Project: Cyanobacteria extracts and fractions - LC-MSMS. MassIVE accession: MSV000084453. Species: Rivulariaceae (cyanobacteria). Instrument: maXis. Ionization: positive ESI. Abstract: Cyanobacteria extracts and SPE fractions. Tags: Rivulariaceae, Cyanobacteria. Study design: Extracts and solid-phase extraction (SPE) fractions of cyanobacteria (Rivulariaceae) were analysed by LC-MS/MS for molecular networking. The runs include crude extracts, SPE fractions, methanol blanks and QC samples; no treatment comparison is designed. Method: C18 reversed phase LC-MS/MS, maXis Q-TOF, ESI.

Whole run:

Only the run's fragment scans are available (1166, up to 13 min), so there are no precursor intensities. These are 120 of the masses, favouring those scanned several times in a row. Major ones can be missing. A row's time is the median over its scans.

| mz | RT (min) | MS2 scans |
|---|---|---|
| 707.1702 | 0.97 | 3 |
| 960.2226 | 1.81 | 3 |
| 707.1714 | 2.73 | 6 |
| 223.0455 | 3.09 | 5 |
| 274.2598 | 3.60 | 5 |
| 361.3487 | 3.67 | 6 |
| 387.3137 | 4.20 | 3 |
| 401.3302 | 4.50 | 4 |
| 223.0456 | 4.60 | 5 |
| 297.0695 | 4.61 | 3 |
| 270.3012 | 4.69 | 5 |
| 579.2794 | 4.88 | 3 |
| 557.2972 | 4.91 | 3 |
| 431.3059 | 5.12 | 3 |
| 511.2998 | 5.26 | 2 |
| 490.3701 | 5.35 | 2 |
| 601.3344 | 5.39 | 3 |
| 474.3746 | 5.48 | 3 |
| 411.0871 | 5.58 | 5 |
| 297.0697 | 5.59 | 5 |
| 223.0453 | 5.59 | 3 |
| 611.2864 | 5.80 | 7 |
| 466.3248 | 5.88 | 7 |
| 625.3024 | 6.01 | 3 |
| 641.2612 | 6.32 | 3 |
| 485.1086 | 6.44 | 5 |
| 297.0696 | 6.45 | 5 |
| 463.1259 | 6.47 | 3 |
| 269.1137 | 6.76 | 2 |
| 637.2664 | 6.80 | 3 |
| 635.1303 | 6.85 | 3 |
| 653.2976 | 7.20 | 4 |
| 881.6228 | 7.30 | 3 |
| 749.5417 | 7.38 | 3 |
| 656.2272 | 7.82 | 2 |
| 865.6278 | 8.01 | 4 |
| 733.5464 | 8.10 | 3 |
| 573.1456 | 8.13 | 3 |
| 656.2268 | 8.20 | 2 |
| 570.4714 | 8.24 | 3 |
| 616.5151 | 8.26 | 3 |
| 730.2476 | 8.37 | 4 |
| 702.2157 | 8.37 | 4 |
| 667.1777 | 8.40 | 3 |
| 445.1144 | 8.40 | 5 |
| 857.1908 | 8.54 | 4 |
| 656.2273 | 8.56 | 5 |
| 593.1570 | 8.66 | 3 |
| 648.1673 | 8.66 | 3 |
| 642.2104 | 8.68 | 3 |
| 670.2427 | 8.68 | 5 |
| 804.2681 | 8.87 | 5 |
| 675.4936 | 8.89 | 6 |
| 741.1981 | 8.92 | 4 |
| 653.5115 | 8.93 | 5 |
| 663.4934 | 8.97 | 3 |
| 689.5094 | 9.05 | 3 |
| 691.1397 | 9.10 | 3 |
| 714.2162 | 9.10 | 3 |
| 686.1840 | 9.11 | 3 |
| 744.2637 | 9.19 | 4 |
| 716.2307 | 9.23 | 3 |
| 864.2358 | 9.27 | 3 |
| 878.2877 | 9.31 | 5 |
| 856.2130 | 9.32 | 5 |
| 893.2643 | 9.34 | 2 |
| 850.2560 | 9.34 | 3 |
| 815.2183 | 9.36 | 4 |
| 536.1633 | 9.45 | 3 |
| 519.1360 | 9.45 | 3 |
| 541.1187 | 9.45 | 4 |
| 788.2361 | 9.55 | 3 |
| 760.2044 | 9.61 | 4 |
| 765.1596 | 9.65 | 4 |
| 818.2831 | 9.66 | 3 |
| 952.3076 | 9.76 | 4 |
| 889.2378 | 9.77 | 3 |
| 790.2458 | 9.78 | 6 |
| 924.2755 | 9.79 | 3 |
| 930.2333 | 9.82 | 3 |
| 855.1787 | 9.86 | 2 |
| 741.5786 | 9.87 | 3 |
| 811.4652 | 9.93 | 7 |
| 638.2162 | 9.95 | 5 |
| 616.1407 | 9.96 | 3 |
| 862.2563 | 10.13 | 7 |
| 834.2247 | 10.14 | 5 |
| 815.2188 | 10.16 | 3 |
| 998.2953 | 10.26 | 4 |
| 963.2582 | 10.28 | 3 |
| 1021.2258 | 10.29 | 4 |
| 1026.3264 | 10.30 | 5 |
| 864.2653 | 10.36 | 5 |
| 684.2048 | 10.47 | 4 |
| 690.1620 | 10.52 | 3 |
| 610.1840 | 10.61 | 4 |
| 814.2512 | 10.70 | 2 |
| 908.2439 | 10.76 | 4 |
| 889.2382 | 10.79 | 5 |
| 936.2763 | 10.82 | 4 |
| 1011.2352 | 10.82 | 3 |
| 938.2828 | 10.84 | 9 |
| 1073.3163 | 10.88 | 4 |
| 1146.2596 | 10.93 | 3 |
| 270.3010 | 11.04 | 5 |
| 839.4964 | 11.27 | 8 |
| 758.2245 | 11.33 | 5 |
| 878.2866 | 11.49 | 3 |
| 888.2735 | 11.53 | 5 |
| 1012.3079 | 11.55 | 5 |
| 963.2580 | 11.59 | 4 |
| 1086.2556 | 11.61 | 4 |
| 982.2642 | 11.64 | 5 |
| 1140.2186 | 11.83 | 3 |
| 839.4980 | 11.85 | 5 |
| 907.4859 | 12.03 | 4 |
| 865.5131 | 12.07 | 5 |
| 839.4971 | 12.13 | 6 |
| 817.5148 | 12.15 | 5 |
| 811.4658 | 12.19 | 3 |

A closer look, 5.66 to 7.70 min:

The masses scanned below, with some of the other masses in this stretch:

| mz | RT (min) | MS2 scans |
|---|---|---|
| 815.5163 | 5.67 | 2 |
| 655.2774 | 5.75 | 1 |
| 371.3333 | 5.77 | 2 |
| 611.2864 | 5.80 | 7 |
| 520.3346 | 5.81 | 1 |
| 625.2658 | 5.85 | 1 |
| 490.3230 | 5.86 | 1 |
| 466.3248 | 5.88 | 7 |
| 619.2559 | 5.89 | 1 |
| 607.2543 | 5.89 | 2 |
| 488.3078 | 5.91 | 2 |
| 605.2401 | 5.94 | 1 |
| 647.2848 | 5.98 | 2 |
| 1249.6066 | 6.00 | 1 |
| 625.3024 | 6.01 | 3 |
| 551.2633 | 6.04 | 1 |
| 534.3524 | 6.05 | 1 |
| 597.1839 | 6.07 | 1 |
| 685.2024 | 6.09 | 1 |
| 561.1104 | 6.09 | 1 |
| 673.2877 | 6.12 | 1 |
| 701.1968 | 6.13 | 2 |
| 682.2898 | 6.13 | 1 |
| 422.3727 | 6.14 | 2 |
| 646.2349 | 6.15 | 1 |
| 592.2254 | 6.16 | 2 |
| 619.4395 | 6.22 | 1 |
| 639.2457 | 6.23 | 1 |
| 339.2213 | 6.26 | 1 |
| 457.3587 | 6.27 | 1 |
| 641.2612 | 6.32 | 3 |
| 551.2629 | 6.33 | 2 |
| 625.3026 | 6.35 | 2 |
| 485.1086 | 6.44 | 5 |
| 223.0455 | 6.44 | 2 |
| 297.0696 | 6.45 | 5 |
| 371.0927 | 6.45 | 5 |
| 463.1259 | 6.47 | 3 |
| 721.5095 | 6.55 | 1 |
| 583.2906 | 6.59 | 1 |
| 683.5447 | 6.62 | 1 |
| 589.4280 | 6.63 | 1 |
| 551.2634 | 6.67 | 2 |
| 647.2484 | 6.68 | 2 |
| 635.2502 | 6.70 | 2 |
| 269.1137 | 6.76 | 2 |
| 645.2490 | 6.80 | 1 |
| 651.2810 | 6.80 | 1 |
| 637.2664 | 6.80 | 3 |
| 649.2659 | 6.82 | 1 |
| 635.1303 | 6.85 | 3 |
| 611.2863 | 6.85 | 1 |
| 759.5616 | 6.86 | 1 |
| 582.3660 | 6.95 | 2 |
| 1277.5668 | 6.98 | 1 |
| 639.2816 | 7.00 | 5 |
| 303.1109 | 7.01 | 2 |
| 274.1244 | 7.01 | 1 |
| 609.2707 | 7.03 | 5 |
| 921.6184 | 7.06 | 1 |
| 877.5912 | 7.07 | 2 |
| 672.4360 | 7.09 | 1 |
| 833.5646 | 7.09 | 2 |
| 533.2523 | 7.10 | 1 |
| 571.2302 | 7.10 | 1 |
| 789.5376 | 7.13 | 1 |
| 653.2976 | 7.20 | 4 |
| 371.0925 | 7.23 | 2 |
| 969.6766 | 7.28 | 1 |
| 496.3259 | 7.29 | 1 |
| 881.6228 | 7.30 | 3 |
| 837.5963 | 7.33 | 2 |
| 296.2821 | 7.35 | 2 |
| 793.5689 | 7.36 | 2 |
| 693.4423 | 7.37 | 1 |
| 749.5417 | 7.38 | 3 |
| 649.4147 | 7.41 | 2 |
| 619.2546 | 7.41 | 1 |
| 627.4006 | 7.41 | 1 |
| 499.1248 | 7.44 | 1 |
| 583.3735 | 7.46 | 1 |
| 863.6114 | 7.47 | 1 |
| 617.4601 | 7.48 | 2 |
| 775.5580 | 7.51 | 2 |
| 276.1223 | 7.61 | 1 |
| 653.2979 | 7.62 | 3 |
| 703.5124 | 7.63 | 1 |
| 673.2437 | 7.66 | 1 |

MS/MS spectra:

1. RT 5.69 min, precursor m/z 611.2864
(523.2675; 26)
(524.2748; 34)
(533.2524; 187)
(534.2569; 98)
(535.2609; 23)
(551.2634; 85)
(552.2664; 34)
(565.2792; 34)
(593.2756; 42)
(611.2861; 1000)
Tentative composition C32H44NaO10+. A better scan would help confirm this.
Peak formulas, by exact mass: 611.2861 C32H44NaO10+ (precursor); 593.2756 C32H42NaO9+ loss of H2O; 565.2792 C31H42NaO8+ loss of CH2O2

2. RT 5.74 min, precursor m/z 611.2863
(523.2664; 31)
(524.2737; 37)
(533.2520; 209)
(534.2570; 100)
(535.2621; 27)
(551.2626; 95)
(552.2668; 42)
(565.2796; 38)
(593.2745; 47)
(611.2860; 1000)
Tentative composition C32H44NaO10+. A better scan would help confirm this.
Peak formulas, by exact mass: 611.2860 C32H44NaO10+ (precursor); 593.2745 C32H42NaO9+ loss of H2O; 565.2796 C31H42NaO8+ loss of CH2O2

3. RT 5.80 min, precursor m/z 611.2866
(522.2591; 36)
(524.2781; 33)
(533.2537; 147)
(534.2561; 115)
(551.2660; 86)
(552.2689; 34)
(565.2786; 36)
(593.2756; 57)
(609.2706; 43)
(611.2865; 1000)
Tentative composition C32H44NaO10+. A better scan would help confirm this.
Peak formulas, by exact mass: 611.2865 C32H44NaO10+ (precursor); 593.2756 C32H42NaO9+ loss of H2O; 565.2786 C31H42NaO8+ loss of CH2O2; 551.2660 C32H39O8+

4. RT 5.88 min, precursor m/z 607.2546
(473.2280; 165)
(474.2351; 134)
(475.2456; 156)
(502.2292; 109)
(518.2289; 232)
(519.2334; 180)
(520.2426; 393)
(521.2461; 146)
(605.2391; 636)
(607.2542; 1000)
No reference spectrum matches. Ranked ion formulas (unconfirmed): C27H44O13P+, score 0.36; C32H40NaO10+, score 0.25.

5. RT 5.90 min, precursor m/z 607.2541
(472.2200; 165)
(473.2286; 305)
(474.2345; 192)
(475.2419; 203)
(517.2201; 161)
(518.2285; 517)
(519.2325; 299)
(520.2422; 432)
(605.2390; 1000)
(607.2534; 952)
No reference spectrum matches. Ranked ion formulas (unconfirmed): C27H44O13P+, score 0.25; C32H40NaO10+, score 0.19.

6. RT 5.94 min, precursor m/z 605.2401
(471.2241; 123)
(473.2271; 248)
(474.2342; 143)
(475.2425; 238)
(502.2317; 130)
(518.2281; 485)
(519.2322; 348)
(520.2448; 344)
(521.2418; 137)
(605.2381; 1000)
Tentative composition C32H38NaO10+.
Peak formulas, by exact mass: 605.2381 C32H38NaO10+ (precursor); 519.2322 C29H36NaO7+ loss of C3H2O3; 475.2425 C28H36NaO5+; 473.2271 C28H34NaO5+

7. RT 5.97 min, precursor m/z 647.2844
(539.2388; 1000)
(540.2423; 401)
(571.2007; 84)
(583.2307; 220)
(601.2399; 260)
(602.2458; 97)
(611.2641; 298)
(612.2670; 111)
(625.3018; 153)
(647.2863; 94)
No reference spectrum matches. Ranked ion formulas (unconfirmed): C32H43N2O12+, score 0.11. Neutral losses: C2H6O to 601.2399.

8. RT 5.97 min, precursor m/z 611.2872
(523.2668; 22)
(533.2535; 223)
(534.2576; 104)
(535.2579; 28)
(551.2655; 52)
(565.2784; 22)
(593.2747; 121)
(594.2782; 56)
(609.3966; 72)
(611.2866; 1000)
Tentative composition C32H44NaO10+. A better scan would help confirm this.
Peak formulas, by exact mass: 611.2866 C32H44NaO10+ (precursor); 593.2747 C32H42NaO9+ loss of H2O; 565.2784 C31H42NaO8+ loss of CH2O2

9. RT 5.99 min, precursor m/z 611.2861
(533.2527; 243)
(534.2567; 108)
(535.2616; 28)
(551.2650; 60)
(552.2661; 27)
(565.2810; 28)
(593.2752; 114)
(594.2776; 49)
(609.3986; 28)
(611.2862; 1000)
Tentative composition C32H44NaO10+. A better scan would help confirm this.
Peak formulas, by exact mass: 611.2862 C32H44NaO10+ (precursor); 593.2752 C32H42NaO9+ loss of H2O; 565.2810 C31H42NaO8+ loss of CH2O2

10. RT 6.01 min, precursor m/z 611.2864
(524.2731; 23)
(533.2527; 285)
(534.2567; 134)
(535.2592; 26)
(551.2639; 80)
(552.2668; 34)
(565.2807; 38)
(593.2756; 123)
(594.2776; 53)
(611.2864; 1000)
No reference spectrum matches. Formula: undetermined.

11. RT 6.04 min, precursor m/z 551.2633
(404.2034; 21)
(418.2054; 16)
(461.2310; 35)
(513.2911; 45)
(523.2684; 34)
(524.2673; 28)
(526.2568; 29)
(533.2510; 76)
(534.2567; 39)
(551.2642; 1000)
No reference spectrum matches. Formula: undetermined. Neutral losses: H2O to 533.2510.

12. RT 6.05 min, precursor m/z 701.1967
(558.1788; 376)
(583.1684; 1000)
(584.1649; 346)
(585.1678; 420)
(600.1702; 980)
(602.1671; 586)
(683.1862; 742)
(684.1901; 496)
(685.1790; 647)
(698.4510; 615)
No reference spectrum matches. Formula: undetermined.

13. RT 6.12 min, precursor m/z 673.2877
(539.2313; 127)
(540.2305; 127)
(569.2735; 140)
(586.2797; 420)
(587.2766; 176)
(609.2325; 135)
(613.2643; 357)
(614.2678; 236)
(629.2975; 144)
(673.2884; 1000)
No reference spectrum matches. Formula: undetermined. Neutral losses: C2H4O2 to 613.2643.

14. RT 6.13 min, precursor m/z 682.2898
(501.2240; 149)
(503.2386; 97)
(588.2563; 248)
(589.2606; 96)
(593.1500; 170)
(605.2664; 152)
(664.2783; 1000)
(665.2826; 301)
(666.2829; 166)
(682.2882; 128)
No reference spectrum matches. Ranked ion formulas (unconfirmed): C36H44NO12+, score 0.48.

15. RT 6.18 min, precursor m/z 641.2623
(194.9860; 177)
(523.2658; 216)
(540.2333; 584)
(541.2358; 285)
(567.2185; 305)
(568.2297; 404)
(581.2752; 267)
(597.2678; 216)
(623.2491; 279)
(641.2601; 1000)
Likely formula C35H36N4O8 ([M+H]+, ion C35H37N4O8+). A better scan would help confirm this.
Peak formulas, by exact mass: 641.2601 C35H37N4O8+ (precursor); 623.2491 C35H35N4O7+ loss of H2O; 597.2678 C34H37N4O6+ loss of CO2; 568.2297 C34H34NO7+ loss of CH3N3O; 567.2185 C32H31N4O6+ loss of C3H6O2

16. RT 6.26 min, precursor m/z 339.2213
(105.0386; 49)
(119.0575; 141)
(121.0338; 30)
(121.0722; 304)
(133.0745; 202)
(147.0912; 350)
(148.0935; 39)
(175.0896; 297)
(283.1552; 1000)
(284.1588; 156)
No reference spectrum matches. Formula: undetermined. Neutral losses: C4H8 to 283.1552. By mass alone: 147.0912 C9H11N2+.

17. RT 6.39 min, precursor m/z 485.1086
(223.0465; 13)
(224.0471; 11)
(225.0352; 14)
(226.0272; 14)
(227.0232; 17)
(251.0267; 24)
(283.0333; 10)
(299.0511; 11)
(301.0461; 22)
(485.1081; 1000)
Tentative composition C22H22NaO11+. A better scan would help confirm this.
Peak formulas, by exact mass: 485.1081 C22H22NaO11+ (precursor); 301.0461 C17H10NaO4+; 299.0511 C14H12NaO6+; 225.0352 C8H10NaO6+

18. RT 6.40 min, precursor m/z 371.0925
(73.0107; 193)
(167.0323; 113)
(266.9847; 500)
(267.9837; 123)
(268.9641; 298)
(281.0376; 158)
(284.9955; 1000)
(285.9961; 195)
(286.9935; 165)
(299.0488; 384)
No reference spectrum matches. Ranked ion formulas (unconfirmed): C15H19N2O7S+, score 0.10.

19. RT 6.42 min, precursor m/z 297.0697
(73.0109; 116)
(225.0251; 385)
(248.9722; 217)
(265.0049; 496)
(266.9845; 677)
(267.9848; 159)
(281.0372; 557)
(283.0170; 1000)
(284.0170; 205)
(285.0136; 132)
Likely metal adduct ion.

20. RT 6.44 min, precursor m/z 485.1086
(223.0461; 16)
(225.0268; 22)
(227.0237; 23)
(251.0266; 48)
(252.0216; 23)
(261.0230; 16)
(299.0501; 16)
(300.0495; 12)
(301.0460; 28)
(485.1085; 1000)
Tentative composition C22H22NaO11+. A better scan would help confirm this.
Peak formulas, by exact mass: 485.1085 C22H22NaO11+ (precursor); 301.0460 C17H10NaO4+; 299.0501 C14H12NaO6+; 223.0461 C7H11O8+

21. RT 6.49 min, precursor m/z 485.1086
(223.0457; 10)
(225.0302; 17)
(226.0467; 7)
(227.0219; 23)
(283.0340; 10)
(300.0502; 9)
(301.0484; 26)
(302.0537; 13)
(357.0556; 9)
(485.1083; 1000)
Tentative composition C22H22NaO11+. A better scan would help confirm this.
Peak formulas, by exact mass: 485.1083 C22H22NaO11+ (precursor); 357.0556 C16H14NaO8+; 223.0457 C7H11O8+

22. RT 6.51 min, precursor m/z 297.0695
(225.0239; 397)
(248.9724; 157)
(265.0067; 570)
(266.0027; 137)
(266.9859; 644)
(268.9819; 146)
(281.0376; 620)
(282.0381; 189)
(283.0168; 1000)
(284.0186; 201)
Likely metal adduct ion.

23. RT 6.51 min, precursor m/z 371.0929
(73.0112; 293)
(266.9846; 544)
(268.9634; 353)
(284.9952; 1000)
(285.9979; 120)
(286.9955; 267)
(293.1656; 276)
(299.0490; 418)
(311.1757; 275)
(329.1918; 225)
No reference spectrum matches. Ranked ion formulas (unconfirmed): C15H19N2O7S+, score 0.08.

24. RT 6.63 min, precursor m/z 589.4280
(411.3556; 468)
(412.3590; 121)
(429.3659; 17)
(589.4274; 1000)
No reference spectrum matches. Ranked ion formulas (unconfirmed): C34H57N2O6+, score 0.11.

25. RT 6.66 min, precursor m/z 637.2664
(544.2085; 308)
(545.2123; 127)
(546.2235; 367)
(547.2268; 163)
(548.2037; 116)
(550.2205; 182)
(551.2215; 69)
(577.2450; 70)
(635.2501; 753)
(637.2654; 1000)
Tentative composition C35H41O11+. The call may need more than this one scan.
Candidates for C35H40O11 [M+H]+, with the chance of each: chloramultilide D, CC=C(C)C(=O)OCC1(O)C2CC2C2(C)C3CC4(O)C5=C(C6=C(C)C(=O)OC6(O)C(O)C5(C)C5CC54)C34OC(=O)C(CO)=C4CC12 0.11; something else 0.89
Peak formulas, by exact mass: 637.2654 C35H41O11+ (precursor); 577.2450 C33H37O9+ loss of C2H4O2

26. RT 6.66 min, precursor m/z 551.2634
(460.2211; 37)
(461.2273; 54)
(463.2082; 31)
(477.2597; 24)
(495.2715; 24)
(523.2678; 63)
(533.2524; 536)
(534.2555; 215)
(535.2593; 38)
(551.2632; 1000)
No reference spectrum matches. Ranked ion formulas (unconfirmed): C27H39N2O10+, score 0.74. The first would be C27H38N2O10 as [M+H]+. Under C27H39N2O10+: fragment formulas: 533.2524 C27H37N2O9+, 523.2678 C26H39N2O9+, 495.2715 C25H39N2O8+, 477.2597 C25H37N2O7+, 463.2082 C23H31N2O8+, 461.2273 C24H33N2O7+.

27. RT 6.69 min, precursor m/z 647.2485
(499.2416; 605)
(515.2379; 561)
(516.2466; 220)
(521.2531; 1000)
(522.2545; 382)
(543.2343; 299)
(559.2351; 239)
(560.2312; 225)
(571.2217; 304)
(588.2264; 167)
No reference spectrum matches. Ranked ion formulas (unconfirmed): C31H39N2O13+, score 0.18.

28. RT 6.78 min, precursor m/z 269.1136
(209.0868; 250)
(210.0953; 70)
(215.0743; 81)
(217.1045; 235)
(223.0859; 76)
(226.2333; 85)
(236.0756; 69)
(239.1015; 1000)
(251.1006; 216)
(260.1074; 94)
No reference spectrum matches. Formula: undetermined. Neutral losses: H2O to 251.1006, CH2O to 239.1015.

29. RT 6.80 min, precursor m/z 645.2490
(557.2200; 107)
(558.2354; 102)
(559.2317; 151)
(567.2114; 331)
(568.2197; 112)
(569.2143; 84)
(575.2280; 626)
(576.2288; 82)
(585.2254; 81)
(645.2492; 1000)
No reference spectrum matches. Formula: undetermined. Neutral losses: C2H4O2 to 585.2254.

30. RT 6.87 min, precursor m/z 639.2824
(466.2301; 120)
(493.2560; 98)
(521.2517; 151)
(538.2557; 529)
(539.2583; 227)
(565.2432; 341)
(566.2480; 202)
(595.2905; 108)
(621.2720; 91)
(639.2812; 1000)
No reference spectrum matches. Ranked ion formulas (unconfirmed): C28H48O14P+, score 0.66; C33H44NaO11+, score 0.11. The first would be C28H47O14P as [M+H]+. Under C28H48O14P+: peaks explained: 565.2432 C25H42O12P+, 521.2517 C24H42O10P+, 493.2560 C23H42O9P+. Neutral losses: CO2 to 595.2905.

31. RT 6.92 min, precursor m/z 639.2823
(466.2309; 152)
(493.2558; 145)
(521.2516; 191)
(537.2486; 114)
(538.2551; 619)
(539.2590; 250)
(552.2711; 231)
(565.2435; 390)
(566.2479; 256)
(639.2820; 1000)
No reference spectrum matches. Ranked ion formulas (unconfirmed): C28H48O14P+, score 0.55; C33H44NaO11+, score 0.38. The first would be C28H47O14P as [M+H]+. Under C28H48O14P+: assigned product ions: 537.2486 C24H42O11P+, 521.2516 C24H42O10P+, 493.2558 C23H42O9P+.

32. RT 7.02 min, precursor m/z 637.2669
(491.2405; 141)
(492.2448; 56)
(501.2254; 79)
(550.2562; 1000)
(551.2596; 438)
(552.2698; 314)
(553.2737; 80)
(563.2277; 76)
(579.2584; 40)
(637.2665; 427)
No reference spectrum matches. Ranked ion formulas (unconfirmed): C28H46O14P+, score 0.12; C33H42NaO11+, score 0.09.

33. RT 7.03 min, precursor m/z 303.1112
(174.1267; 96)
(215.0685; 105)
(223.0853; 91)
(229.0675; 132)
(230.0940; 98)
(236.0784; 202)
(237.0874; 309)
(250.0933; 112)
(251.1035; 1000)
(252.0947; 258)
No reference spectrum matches. Ranked ion formulas (unconfirmed): C14H15N4O4+, score 0.28.

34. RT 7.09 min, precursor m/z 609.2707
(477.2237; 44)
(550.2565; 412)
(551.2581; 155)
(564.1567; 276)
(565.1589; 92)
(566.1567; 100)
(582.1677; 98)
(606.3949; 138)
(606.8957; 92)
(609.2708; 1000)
Tentative composition C32H42NaO10+.

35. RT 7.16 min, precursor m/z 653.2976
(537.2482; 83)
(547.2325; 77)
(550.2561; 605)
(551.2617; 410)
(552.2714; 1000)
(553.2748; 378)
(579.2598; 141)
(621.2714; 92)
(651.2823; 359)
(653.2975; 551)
Likely formula C37H40N4O7 ([M+H]+, ion C37H41N4O7+).

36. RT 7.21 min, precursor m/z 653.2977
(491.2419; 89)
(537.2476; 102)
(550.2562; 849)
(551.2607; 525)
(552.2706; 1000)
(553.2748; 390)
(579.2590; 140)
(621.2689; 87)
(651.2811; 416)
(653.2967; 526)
Likely formula C37H40N4O7 ([M+H]+, ion C37H41N4O7+).

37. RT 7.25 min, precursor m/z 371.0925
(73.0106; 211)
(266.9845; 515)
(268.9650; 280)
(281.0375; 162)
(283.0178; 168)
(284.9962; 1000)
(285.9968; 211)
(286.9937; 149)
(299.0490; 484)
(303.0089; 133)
Likely iron adduct ion: FeC14H23N2O6+. A better scan would help confirm this.

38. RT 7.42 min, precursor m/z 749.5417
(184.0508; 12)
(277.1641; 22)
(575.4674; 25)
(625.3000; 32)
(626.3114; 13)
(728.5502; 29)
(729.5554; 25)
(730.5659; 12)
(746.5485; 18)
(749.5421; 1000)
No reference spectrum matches. Formula: undetermined.

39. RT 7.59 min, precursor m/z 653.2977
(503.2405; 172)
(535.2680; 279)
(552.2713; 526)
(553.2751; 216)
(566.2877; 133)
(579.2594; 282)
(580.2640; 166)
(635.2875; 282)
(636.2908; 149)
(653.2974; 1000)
Likely formula C37H40N4O7 ([M+H]+, ion C37H41N4O7+). Likely class: Tetrapyrroles and derivatives.
Peak formulas, by exact mass: 653.2974 C37H41N4O7+ (precursor); 635.2875 C37H39N4O6+ loss of H2O; 580.2640 C36H38NO6+ loss of CH3N3O; 579.2594 C34H35N4O5+ loss of C3H6O2

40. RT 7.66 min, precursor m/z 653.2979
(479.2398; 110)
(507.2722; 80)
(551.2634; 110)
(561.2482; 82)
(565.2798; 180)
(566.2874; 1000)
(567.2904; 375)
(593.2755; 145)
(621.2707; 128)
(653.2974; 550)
Likely formula C37H40N4O7 ([M+H]+, ion C37H41N4O7+).

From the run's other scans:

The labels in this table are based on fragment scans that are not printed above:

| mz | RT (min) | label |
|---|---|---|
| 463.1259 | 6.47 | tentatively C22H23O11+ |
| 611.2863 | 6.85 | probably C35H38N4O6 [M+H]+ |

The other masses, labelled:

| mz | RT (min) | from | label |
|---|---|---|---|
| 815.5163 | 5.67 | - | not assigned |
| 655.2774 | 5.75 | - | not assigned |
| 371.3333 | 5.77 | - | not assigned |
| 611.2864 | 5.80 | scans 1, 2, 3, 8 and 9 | tentatively C32H44NaO10+ |
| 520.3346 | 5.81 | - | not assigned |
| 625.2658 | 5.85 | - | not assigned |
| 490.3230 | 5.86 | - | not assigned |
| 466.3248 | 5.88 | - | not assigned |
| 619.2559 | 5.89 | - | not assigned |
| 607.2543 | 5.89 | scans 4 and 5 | not assigned |
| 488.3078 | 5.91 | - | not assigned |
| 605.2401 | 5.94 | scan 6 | tentatively C32H38NaO10+ |
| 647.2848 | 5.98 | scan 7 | not assigned |
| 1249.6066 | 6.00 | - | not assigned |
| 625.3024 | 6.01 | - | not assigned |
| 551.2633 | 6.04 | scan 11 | not assigned |
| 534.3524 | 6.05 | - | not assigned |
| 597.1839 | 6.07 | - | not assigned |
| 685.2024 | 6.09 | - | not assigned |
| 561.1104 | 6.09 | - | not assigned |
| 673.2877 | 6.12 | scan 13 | not assigned |
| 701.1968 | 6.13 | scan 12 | not assigned |
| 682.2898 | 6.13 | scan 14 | not assigned |
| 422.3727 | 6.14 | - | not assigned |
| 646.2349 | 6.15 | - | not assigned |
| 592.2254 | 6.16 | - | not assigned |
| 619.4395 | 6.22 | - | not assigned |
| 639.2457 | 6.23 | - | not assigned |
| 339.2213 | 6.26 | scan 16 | not assigned |
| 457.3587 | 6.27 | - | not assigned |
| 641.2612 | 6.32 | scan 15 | probably C35H36N4O8 [M+H]+ |
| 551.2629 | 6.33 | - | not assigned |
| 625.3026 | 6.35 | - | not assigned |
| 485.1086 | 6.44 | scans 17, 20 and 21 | tentatively C22H22NaO11+ |
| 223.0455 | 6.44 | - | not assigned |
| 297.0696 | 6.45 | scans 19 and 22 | probably a metal adduct ion |
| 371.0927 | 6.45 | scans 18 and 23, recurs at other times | not assigned (perhaps background, or a peak's tail) |
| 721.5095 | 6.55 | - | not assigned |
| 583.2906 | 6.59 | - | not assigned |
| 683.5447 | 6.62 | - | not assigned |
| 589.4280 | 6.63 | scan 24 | not assigned |
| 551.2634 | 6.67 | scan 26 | not assigned |
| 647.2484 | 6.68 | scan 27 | not assigned |
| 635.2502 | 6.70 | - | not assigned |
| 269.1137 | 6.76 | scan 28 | not assigned |
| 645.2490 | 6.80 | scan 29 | not assigned |
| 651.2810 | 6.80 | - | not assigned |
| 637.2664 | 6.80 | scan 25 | tentatively C35H41O11+ |
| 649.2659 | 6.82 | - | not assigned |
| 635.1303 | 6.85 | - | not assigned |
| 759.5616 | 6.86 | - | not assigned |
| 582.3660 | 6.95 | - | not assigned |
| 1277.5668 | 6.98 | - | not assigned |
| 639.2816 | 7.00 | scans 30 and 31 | not assigned |
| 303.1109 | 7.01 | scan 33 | not assigned |
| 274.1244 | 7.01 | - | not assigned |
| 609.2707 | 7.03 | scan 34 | tentatively C32H42NaO10+ |
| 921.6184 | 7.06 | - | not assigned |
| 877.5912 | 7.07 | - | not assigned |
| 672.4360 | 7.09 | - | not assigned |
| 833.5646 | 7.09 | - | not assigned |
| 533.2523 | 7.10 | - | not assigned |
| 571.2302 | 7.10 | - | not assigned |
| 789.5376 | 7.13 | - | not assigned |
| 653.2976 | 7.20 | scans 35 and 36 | probably C37H40N4O7 [M+H]+ |
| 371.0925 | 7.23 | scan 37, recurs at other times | probably an iron adduct ion (perhaps background, or a peak's tail) |
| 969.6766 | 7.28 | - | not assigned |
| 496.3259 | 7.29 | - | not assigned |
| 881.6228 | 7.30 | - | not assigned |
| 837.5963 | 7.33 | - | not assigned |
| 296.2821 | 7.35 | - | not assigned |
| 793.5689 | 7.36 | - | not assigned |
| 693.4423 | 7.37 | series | probably a PEG-type polymer or detergent, in a series with steps of C2H4O |
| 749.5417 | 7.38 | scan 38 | not assigned |
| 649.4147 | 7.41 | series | probably a PEG-type polymer or detergent, in a series with steps of C2H4O |
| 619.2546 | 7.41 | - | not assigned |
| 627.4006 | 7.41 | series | probably a PEG-type polymer or detergent, in a series with steps of C2H4O |
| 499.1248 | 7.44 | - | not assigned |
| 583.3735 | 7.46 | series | probably a PEG-type polymer or detergent, in a series with steps of C2H4O |
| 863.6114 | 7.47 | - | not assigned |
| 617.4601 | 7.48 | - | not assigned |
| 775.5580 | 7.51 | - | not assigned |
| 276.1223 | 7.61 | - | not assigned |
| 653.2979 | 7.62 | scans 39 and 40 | probably C37H40N4O7 [M+H]+ |
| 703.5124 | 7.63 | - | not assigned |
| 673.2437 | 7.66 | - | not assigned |